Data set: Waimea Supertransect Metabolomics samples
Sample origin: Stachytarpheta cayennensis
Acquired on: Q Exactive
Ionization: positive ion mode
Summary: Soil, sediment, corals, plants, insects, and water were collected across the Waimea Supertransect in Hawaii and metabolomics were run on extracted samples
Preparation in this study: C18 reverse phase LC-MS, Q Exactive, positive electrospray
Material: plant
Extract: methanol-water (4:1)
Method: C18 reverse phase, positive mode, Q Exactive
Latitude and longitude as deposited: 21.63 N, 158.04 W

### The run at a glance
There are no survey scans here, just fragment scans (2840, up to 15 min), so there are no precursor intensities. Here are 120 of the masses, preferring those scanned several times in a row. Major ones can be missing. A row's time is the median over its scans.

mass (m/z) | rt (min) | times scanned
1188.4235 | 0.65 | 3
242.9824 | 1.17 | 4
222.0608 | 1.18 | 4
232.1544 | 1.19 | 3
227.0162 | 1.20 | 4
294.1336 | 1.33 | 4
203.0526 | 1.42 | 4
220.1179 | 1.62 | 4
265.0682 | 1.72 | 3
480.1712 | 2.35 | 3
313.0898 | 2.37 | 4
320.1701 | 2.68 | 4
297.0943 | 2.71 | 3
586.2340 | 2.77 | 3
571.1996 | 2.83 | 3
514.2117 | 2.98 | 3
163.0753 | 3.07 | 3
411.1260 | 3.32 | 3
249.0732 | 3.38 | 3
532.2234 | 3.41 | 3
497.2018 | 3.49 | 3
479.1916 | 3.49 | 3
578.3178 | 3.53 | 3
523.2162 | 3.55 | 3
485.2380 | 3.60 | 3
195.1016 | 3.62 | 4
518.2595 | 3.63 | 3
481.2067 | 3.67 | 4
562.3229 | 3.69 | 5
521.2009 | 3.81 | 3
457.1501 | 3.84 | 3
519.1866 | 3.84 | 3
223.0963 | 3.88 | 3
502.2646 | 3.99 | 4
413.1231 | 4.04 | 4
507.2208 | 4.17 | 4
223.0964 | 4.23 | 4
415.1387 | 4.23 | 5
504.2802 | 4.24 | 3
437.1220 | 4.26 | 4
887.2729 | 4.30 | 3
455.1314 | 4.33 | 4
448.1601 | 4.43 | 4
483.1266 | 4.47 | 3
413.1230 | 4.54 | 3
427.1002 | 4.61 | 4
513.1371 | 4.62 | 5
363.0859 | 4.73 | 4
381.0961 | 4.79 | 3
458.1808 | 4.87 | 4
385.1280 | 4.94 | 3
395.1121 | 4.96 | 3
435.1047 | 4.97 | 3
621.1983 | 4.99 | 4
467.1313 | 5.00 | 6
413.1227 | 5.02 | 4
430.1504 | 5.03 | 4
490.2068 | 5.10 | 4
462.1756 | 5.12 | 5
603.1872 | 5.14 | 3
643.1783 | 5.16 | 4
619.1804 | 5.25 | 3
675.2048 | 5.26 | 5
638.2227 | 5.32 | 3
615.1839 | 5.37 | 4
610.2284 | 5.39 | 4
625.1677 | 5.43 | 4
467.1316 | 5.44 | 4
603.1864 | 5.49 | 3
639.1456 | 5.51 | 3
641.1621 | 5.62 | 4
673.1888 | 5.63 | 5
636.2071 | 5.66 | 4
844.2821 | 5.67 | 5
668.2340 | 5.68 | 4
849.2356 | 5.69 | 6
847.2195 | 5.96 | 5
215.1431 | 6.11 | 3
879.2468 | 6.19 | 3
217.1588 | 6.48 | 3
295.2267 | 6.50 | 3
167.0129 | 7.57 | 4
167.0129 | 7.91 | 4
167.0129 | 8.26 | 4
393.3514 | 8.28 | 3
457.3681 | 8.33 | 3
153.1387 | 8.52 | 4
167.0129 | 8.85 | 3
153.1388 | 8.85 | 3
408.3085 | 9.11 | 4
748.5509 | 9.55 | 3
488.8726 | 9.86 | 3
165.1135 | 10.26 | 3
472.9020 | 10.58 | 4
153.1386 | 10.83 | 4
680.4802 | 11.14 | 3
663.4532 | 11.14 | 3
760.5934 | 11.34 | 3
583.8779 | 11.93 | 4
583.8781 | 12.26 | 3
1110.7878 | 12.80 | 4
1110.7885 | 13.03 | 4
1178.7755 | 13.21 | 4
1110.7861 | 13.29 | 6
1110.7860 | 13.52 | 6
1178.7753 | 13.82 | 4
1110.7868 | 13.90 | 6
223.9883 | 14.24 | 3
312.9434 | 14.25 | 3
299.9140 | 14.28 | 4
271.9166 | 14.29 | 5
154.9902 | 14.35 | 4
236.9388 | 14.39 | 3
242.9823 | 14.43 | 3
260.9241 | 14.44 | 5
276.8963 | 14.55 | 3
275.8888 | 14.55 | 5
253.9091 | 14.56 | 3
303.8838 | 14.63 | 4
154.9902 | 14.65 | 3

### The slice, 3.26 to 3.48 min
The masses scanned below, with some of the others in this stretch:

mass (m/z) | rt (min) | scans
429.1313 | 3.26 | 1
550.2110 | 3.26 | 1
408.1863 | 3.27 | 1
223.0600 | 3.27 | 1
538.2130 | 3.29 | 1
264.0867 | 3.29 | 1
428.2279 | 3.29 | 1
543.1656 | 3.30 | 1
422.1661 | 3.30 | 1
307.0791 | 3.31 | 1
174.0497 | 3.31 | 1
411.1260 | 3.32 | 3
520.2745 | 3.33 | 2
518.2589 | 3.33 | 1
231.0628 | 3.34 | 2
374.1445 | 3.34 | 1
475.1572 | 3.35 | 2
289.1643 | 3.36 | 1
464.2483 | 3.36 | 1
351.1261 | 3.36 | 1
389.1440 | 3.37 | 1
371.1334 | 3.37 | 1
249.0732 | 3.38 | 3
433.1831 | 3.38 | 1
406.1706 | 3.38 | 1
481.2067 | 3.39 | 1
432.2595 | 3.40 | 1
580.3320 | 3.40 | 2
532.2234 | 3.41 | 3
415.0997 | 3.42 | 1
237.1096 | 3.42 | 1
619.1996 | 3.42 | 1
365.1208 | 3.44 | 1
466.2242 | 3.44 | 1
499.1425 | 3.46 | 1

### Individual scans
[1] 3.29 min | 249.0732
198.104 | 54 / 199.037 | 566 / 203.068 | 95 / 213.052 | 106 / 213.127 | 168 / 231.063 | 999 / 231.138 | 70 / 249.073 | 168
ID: [M+Na]+ of C11H14O5; best candidate, uncertain: Genipin, COC(=O)C1=COC(O)C2C(CO)=CCC12.
Peak assignments:
203.068: C10H12NaO3+ loss of CH2O2
231.063: C11H12NaO4+ loss of H2O
249.073: C11H14NaO5+ (precursor)
Candidates for C11H14O5 [M+Na]+, with the chance of each:
Genipin, COC(=O)C1=COC(O)C2C(CO)=CCC12: 0.58
COC(=O)C1=C2CCC(C)=C2C(O)OC1O: 0.07
none of these: 0.35

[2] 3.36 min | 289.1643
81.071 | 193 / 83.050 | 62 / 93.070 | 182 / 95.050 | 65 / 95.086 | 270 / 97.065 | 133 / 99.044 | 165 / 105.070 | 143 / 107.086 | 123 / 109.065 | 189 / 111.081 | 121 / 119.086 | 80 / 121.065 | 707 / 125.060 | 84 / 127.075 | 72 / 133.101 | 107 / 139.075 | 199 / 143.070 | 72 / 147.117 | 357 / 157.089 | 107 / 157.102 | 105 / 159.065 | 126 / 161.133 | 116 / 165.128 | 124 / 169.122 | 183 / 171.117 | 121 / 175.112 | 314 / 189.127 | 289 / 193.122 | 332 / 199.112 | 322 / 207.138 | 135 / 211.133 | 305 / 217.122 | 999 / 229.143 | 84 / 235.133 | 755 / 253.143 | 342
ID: Likely formula C14H24O6 ([M+H]+, ion C14H25O6+).
Peak assignments:
81.071: C6H9+
83.050: C5H7O+
93.070: C7H9+
95.050: C6H7O+
95.086: C7H11+
97.065: C6H9O+
99.044: C5H7O2+
105.070: C8H9+
107.086: C8H11+
109.065: C7H9O+
111.081: C7H11O+
119.086: C9H11+
121.065: C8H9O+
125.060: C7H9O2+
127.075: C7H11O2+
133.101: C10H13+
139.075: C8H11O2+
143.070: C7H11O3+
147.117: C11H15+
157.102: C12H13+
159.065: C7H11O4+
161.133: C12H17+
165.128: C11H17O+
169.122: C10H17O2+
171.117: C13H15+
175.112: C12H15O+
189.127: C13H17O+
193.122: C12H17O2+
199.112: C14H15O+
207.138: C13H19O2+
211.133: C12H19O3+ loss of C2H6O3
217.122: C14H17O2+
235.133: C14H19O3+ loss of 3 H2O
253.143: C14H21O4+ loss of 2 H2O
Candidates for C14H24O6 [M+H]+, with the chance of each:
3,10-dihydroxy-4,9-dimethyldodec-6-enedioic acid, CC(CC=CCC(C)C(O)CC(=O)O)C(O)CC(=O)O: 0.30
none of these: 0.70

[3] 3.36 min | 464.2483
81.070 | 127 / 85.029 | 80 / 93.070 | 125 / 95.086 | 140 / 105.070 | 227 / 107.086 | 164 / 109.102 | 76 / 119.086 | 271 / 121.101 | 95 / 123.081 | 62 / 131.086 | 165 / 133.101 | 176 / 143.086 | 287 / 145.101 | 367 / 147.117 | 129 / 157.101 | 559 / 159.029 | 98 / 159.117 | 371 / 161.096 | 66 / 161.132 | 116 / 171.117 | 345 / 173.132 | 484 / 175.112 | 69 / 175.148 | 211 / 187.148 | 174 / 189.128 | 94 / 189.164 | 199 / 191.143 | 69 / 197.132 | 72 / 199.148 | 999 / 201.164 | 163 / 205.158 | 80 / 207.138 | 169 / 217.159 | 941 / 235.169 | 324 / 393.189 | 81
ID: Likely formula C21H34O10 ([M+NH4]+, ion C21H38NO10+).
Peak assignments:
81.070: C6H9+
85.029: C4H5O2+
93.070: C7H9+
95.086: C7H11+
105.070: C8H9+
107.086: C8H11+
109.102: C8H13+
119.086: C9H11+
121.101: C9H13+
123.081: C8H11O+
131.086: C10H11+
133.101: C10H13+
143.086: C11H11+
145.101: C11H13+
147.117: C11H15+
157.101: C12H13+
159.029: C6H7O5+
159.117: C12H15+
161.096: C11H13O+
161.132: C12H17+
171.117: C13H15+
173.132: C13H17+
175.112: C12H15O+
175.148: C13H19+
187.148: C14H19+
189.128: C13H17O+
189.164: C14H21+
191.143: C13H19O+
197.132: C15H17+
199.148: C15H19+
201.164: C15H21+
205.158: C14H21O+
207.138: C13H19O2+
217.159: C15H21O+
235.169: C15H23O2+

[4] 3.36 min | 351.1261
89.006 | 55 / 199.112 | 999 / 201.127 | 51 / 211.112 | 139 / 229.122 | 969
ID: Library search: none. Ranked ion formulas (unconfirmed): C18H23O5S+ 0.45.

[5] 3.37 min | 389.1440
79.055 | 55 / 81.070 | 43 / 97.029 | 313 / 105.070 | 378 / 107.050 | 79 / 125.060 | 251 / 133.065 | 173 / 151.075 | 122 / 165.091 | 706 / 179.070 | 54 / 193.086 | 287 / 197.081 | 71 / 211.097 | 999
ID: Likely formula C17H24O10 ([M+H]+, ion C17H25O10+).
Peak assignments:
79.055: C6H7+
81.070: C6H9+
97.029: C5H5O2+
105.070: C8H9+
107.050: C7H7O+
125.060: C7H9O2+
133.065: C9H9O+
151.075: C9H11O2+
165.091: C10H13O2+
179.070: C10H11O3+
193.086: C11H13O3+
197.081: C10H13O4+
211.097: C11H15O4+

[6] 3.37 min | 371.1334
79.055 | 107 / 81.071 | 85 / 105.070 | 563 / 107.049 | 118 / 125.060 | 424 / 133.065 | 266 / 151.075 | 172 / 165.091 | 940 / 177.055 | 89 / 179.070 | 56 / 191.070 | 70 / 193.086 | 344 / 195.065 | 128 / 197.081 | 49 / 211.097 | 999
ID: Elutes with scan 5, and the two masses fit one molecule, C17H24O10, as [M+H]+ there and [M+H-H2O]+ here. So this ion is probably C17H23O9+.
Peak assignments:
79.055: C6H7+
81.071: C6H9+
105.070: C8H9+
107.049: C7H7O+
125.060: C7H9O2+
133.065: C9H9O+
151.075: C9H11O2+
165.091: C10H13O2+
177.055: C10H9O3+
179.070: C10H11O3+
191.070: C11H11O3+
193.086: C11H13O3+
195.065: C10H11O4+
197.081: C10H13O4+
211.097: C11H15O4+
Candidates, with the chance of each:
Verbenalin, COC(=O)C1=COC(OC2OC(CO)C(O)C(O)C2O)C2C(C)CC(=O)C12 as [M+H-H2O]+: 0.17
COC(=O)C1=COC(OC2OC3COC(C3O)C2O)C2C(C)C(=O)CC12 as [M+H]+: 0.04
none of these: 0.79

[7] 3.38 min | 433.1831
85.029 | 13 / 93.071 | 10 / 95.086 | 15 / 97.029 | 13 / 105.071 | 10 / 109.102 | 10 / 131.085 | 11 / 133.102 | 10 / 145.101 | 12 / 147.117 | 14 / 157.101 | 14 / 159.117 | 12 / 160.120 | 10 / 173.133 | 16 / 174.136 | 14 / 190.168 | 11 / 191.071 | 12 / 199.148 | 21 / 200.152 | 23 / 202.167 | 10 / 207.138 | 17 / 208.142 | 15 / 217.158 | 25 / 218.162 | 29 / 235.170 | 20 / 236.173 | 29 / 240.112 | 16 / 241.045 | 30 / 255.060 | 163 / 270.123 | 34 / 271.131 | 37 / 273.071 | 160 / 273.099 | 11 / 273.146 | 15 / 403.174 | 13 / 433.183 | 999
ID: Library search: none. No formula scored well. Precursor loses C6H10O5 to 271.131. Fragments with one fitting formula: 173.133 C13H17+, 159.117 C12H15+, 157.101 C12H13+, 147.117 C11H15+, 145.101 C11H13+, 133.102 C10H13+, 131.085 C10H11+, 109.102 C8H13+, 105.071 C8H9+, 97.029 C5H5O2+, 95.086 C7H11+, 93.071 C7H9+, 85.029 C4H5O2+.

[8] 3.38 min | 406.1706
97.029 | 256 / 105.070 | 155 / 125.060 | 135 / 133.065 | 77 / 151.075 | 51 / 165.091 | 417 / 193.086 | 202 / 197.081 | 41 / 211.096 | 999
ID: Appears at about the same time as scan 5, and together they fit one molecule, C17H24O10, as [M+H]+ there and [M+NH4]+ here. That would make the ion C17H28NO10+.
Peak assignments:
97.029: C5H5O2+
105.070: C8H9+
125.060: C7H9O2+
133.065: C9H9O+
151.075: C9H11O2+
165.091: C10H13O2+
193.086: C11H13O3+
197.081: C10H13O4+
211.096: C11H15O4+

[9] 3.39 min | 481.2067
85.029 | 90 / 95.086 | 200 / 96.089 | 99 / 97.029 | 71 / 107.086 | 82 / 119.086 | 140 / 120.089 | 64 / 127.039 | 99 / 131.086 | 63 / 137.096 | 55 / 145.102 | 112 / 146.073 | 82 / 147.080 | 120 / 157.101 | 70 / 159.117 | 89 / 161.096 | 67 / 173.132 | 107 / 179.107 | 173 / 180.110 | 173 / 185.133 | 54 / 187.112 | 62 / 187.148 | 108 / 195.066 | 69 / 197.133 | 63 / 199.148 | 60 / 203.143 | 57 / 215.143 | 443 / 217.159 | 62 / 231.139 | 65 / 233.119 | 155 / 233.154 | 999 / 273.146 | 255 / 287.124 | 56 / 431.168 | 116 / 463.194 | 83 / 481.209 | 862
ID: Ion formula C24H33O10+; adduct and structure open.
Peak assignments:
85.029: C4H5O2+
95.086: C7H11+
97.029: C5H5O2+
107.086: C8H11+
119.086: C9H11+
127.039: C6H7O3+
131.086: C10H11+
137.096: C9H13O+
145.102: C11H13+
147.080: C10H11O+
157.101: C12H13+
159.117: C12H15+
161.096: C11H13O+
179.107: C11H15O2+
185.133: C14H17+
187.112: C13H15O+
187.148: C14H19+
195.066: C10H11O4+
197.133: C15H17+
199.148: C15H19+
203.143: C14H19O+
215.143: C15H19O+
217.159: C15H21O+
231.139: C15H19O2+
233.119: C14H17O3+
233.154: C15H21O2+
481.209: C24H33O10+ (precursor)

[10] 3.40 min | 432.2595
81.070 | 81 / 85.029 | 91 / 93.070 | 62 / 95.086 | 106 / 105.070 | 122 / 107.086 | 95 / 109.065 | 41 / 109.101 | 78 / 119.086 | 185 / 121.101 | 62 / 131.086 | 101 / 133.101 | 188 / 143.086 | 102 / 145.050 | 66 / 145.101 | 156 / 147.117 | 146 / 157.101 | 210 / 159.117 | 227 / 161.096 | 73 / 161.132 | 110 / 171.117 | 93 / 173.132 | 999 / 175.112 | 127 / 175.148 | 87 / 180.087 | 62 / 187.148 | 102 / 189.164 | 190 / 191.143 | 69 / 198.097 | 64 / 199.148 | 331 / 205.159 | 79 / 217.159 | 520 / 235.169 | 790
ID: Likely formula C21H34O8 ([M+NH4]+, ion C21H38NO8+).
Peak assignments:
81.070: C6H9+
85.029: C4H5O2+
93.070: C7H9+
95.086: C7H11+
105.070: C8H9+
107.086: C8H11+
109.065: C7H9O+
109.101: C8H13+
119.086: C9H11+
121.101: C9H13+
131.086: C10H11+
133.101: C10H13+
143.086: C11H11+
145.050: C6H9O4+
145.101: C11H13+
147.117: C11H15+
157.101: C12H13+
159.117: C12H15+
161.096: C11H13O+
161.132: C12H17+
171.117: C13H15+
173.132: C13H17+
175.112: C12H15O+
175.148: C13H19+
180.087: C6H14NO5+
187.148: C14H19+
189.164: C14H21+
191.143: C13H19O+
198.097: C6H16NO6+
199.148: C15H19+
205.159: C14H21O+
217.159: C15H21O+
235.169: C15H23O2+

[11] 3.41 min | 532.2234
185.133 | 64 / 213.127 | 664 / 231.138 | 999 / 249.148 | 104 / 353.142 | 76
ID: Ion formula probably C24H38NO10S+.
Peak assignments:
185.133: C14H17+
213.127: C15H17O+
231.138: C15H19O2+
249.148: C15H21O3+
353.142: C18H25O5S+

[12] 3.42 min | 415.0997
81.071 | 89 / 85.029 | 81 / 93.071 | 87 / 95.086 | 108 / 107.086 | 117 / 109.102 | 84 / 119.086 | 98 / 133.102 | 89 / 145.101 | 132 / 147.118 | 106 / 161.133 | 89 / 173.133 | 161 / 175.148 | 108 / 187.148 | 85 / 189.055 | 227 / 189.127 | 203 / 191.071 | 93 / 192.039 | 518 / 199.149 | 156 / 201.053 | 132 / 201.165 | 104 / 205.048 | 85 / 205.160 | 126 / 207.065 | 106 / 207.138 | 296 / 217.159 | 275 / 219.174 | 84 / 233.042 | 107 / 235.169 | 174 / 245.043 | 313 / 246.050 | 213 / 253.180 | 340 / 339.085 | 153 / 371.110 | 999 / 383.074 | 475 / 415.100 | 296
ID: Likely formula C19H20O9 ([M+Na]+, ion C19H20NaO9+).
Peak assignments:
81.071: C6H9+
85.029: C4H5O2+
93.071: C7H9+
95.086: C7H11+
107.086: C8H11+
109.102: C8H13+
119.086: C9H11+
133.102: C10H13+
145.101: C11H13+
147.118: C11H15+
161.133: C12H17+
173.133: C13H17+
189.055: C11H9O3+
189.127: C13H17O+
191.071: C11H11O3+
192.039: C8H9NaO4+•
199.149: C15H19+
201.053: C10H10NaO3+
205.048: C9H10NaO4+
207.065: C11H11O4+
233.042: C10H10NaO5+
245.043: C11H10NaO5+
246.050: C11H11NaO5+•
339.085: C17H16NaO6+ loss of C2H4O3
371.110: C18H20NaO7+ loss of CO2
383.074: C18H16NaO8+ loss of CH4O
415.100: C19H20NaO9+ (precursor)

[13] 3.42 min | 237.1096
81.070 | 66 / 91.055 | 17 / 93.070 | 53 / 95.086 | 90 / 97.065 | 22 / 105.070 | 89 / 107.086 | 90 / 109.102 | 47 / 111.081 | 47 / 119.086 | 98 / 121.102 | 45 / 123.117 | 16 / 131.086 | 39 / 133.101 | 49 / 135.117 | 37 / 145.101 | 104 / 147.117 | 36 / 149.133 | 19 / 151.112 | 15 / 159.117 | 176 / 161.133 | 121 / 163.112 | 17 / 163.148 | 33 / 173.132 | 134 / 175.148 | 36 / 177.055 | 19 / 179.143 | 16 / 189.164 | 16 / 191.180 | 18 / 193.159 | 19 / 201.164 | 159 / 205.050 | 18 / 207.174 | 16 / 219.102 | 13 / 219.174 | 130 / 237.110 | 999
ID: Ion formula C11H18NaO4+; adduct and structure open. Possibly formed in the source.
Peak assignments:
81.070: C6H9+
91.055: C7H7+
93.070: C7H9+
95.086: C7H11+
97.065: C6H9O+
105.070: C8H9+
107.086: C8H11+
109.102: C8H13+
111.081: C7H11O+
119.086: C9H11+
121.102: C9H13+
123.117: C9H15+
131.086: C10H11+
133.101: C10H13+
135.117: C10H15+
145.101: C11H13+
151.112: C10H15O+ loss of CH3NaO3
163.112: C11H15O+
237.110: C11H18NaO4+ (precursor)

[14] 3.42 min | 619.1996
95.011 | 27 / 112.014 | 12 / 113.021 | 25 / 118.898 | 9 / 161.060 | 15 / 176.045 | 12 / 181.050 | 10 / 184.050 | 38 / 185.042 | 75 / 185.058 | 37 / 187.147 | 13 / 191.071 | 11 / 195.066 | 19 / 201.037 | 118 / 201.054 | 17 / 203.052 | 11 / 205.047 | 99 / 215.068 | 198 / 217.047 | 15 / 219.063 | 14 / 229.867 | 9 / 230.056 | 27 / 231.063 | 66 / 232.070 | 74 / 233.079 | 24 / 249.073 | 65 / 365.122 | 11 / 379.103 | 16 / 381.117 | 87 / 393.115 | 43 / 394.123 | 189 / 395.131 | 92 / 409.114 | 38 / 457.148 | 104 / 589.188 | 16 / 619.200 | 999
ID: Likely formula C28H36O14 ([M+Na]+, ion C28H36NaO14+).
Peak assignments:
95.011: C3H4NaO2+
113.021: C3H6NaO3+
161.060: C10H9O2+
181.050: C9H9O4+
184.050: C10H9NaO2+•
185.042: C6H10NaO5+
185.058: C10H10NaO2+
191.071: C11H11O3+
195.066: C10H11O4+
201.037: C6H10NaO6+
201.054: C12H9O3+
203.052: C6H12NaO6+
205.047: C9H10NaO4+
215.068: C11H12NaO3+
217.047: C10H10NaO4+
219.063: C10H12NaO4+
230.056: C11H11NaO4+•
231.063: C11H12NaO4+
232.070: C11H13NaO4+•
233.079: C11H14NaO4+
249.073: C11H14NaO5+
365.122: C16H22NaO8+
379.103: C18H19O9+
381.117: C16H22NaO9+
394.123: C17H23NaO9+•
395.131: C17H24NaO9+
409.114: C19H21O10+
457.148: C22H26NaO9+
619.200: C28H36NaO14+ (precursor)

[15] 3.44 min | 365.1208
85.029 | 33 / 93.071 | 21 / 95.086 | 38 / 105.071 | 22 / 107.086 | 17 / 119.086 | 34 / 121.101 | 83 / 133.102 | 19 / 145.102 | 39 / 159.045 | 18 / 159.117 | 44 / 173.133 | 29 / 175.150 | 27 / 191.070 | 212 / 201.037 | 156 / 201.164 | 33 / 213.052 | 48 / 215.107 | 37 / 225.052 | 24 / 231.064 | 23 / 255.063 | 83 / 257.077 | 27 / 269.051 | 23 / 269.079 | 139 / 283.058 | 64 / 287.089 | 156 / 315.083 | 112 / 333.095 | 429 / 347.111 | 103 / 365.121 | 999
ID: Ion formula probably C16H22NaO8+.
Peak assignments:
85.029: C4H5O2+
93.071: C7H9+
95.086: C7H11+
105.071: C8H9+
107.086: C8H11+
119.086: C9H11+
121.101: C9H13+
133.102: C10H13+
145.102: C11H13+
159.045: C10H7O2+
159.117: C12H15+
173.133: C13H17+
191.070: C11H11O3+
201.037: C6H10NaO6+
213.052: C11H10NaO3+
215.107: C14H15O2+
231.064: C11H12NaO4+
287.089: C14H16NaO5+ loss of C2H6O3
333.095: C15H18NaO7+ loss of CH4O
347.111: C16H20NaO7+ loss of H2O
365.121: C16H22NaO8+ (precursor)

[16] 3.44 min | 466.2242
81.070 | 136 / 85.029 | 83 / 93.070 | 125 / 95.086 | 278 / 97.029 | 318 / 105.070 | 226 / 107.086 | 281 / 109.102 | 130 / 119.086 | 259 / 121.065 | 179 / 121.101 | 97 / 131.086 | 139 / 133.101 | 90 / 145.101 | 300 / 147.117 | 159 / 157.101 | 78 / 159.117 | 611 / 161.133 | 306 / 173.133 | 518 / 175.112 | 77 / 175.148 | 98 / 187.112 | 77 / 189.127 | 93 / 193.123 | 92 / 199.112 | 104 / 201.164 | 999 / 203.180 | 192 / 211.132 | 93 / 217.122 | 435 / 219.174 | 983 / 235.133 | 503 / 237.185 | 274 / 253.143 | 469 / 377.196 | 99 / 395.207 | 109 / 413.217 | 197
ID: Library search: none. No formula scored well. Fragments with one fitting formula: 173.133 C13H17+, 161.133 C12H17+, 159.117 C12H15+, 157.101 C12H13+, 147.117 C11H15+, 145.101 C11H13+, 133.101 C10H13+, 131.086 C10H11+, 121.101 C9H13+, 121.065 C8H9O+, 119.086 C9H11+, 109.102 C8H13+, 107.086 C8H11+, 105.070 C8H9+, 97.029 C5H5O2+, 95.086 C7H11+, 93.070 C7H9+, 85.029 C4H5O2+, 81.070 C6H9+.

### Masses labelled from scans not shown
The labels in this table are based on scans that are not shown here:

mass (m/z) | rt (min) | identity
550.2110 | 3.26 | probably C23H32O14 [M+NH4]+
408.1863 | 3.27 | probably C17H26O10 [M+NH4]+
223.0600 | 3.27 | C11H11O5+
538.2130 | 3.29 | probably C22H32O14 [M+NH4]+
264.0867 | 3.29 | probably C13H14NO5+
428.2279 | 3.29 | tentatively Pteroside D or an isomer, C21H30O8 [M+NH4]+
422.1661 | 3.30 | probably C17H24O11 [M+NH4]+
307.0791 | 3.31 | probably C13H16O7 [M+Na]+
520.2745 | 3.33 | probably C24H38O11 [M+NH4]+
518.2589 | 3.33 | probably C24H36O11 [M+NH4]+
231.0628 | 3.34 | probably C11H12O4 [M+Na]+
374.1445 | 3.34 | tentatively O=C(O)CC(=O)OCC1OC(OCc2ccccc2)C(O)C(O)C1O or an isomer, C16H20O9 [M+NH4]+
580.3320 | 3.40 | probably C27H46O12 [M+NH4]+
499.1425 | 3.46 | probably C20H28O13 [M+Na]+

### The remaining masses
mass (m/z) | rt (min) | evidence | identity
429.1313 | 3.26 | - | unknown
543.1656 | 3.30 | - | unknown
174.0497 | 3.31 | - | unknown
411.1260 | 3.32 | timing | probably [M+Na]+ of the molecule that gives 389.1440 (C17H24O10)
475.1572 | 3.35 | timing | probably [2M+Na]+ of the molecule that gives 249.0732 (tentatively Genipin)
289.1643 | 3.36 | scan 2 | probably C14H24O6 [M+H]+
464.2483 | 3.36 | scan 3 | probably C21H34O10 [M+NH4]+
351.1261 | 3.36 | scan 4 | unknown
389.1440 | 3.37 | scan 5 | probably C17H24O10 [M+H]+
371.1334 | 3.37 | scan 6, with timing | probably [M+H-H2O]+ of the molecule that gives 389.1440 (C17H24O10)
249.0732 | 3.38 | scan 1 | tentatively Genipin, C11H14O5 [M+Na]+
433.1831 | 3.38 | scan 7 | unknown
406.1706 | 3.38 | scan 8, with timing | probably [M+NH4]+ of the molecule that gives 389.1440 (C17H24O10)
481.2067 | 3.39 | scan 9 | C24H33O10+
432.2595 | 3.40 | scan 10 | probably C21H34O8 [M+NH4]+
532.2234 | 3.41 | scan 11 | tentatively C24H38NO10S+
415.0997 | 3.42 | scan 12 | probably C19H20O9 [M+Na]+
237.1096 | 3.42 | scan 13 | probably C11H18NaO4+
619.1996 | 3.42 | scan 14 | probably C28H36O14 [M+Na]+
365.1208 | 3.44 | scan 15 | tentatively C16H22NaO8+
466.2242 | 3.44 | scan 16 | unknown

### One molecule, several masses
- At 3.37 min, 4 masses probably come from one molecule, C17H24O10: 389.1440 [M+H]+, 411.1260 [M+Na]+, 406.1706 [M+NH4]+ and 371.1334 [M+H-H2O]+.
- At 3.38 min, 2 masses probably come from one molecule, tentatively Genipin (C11H14O5): 249.0732 [M+Na]+ and 475.1572 [2M+Na]+.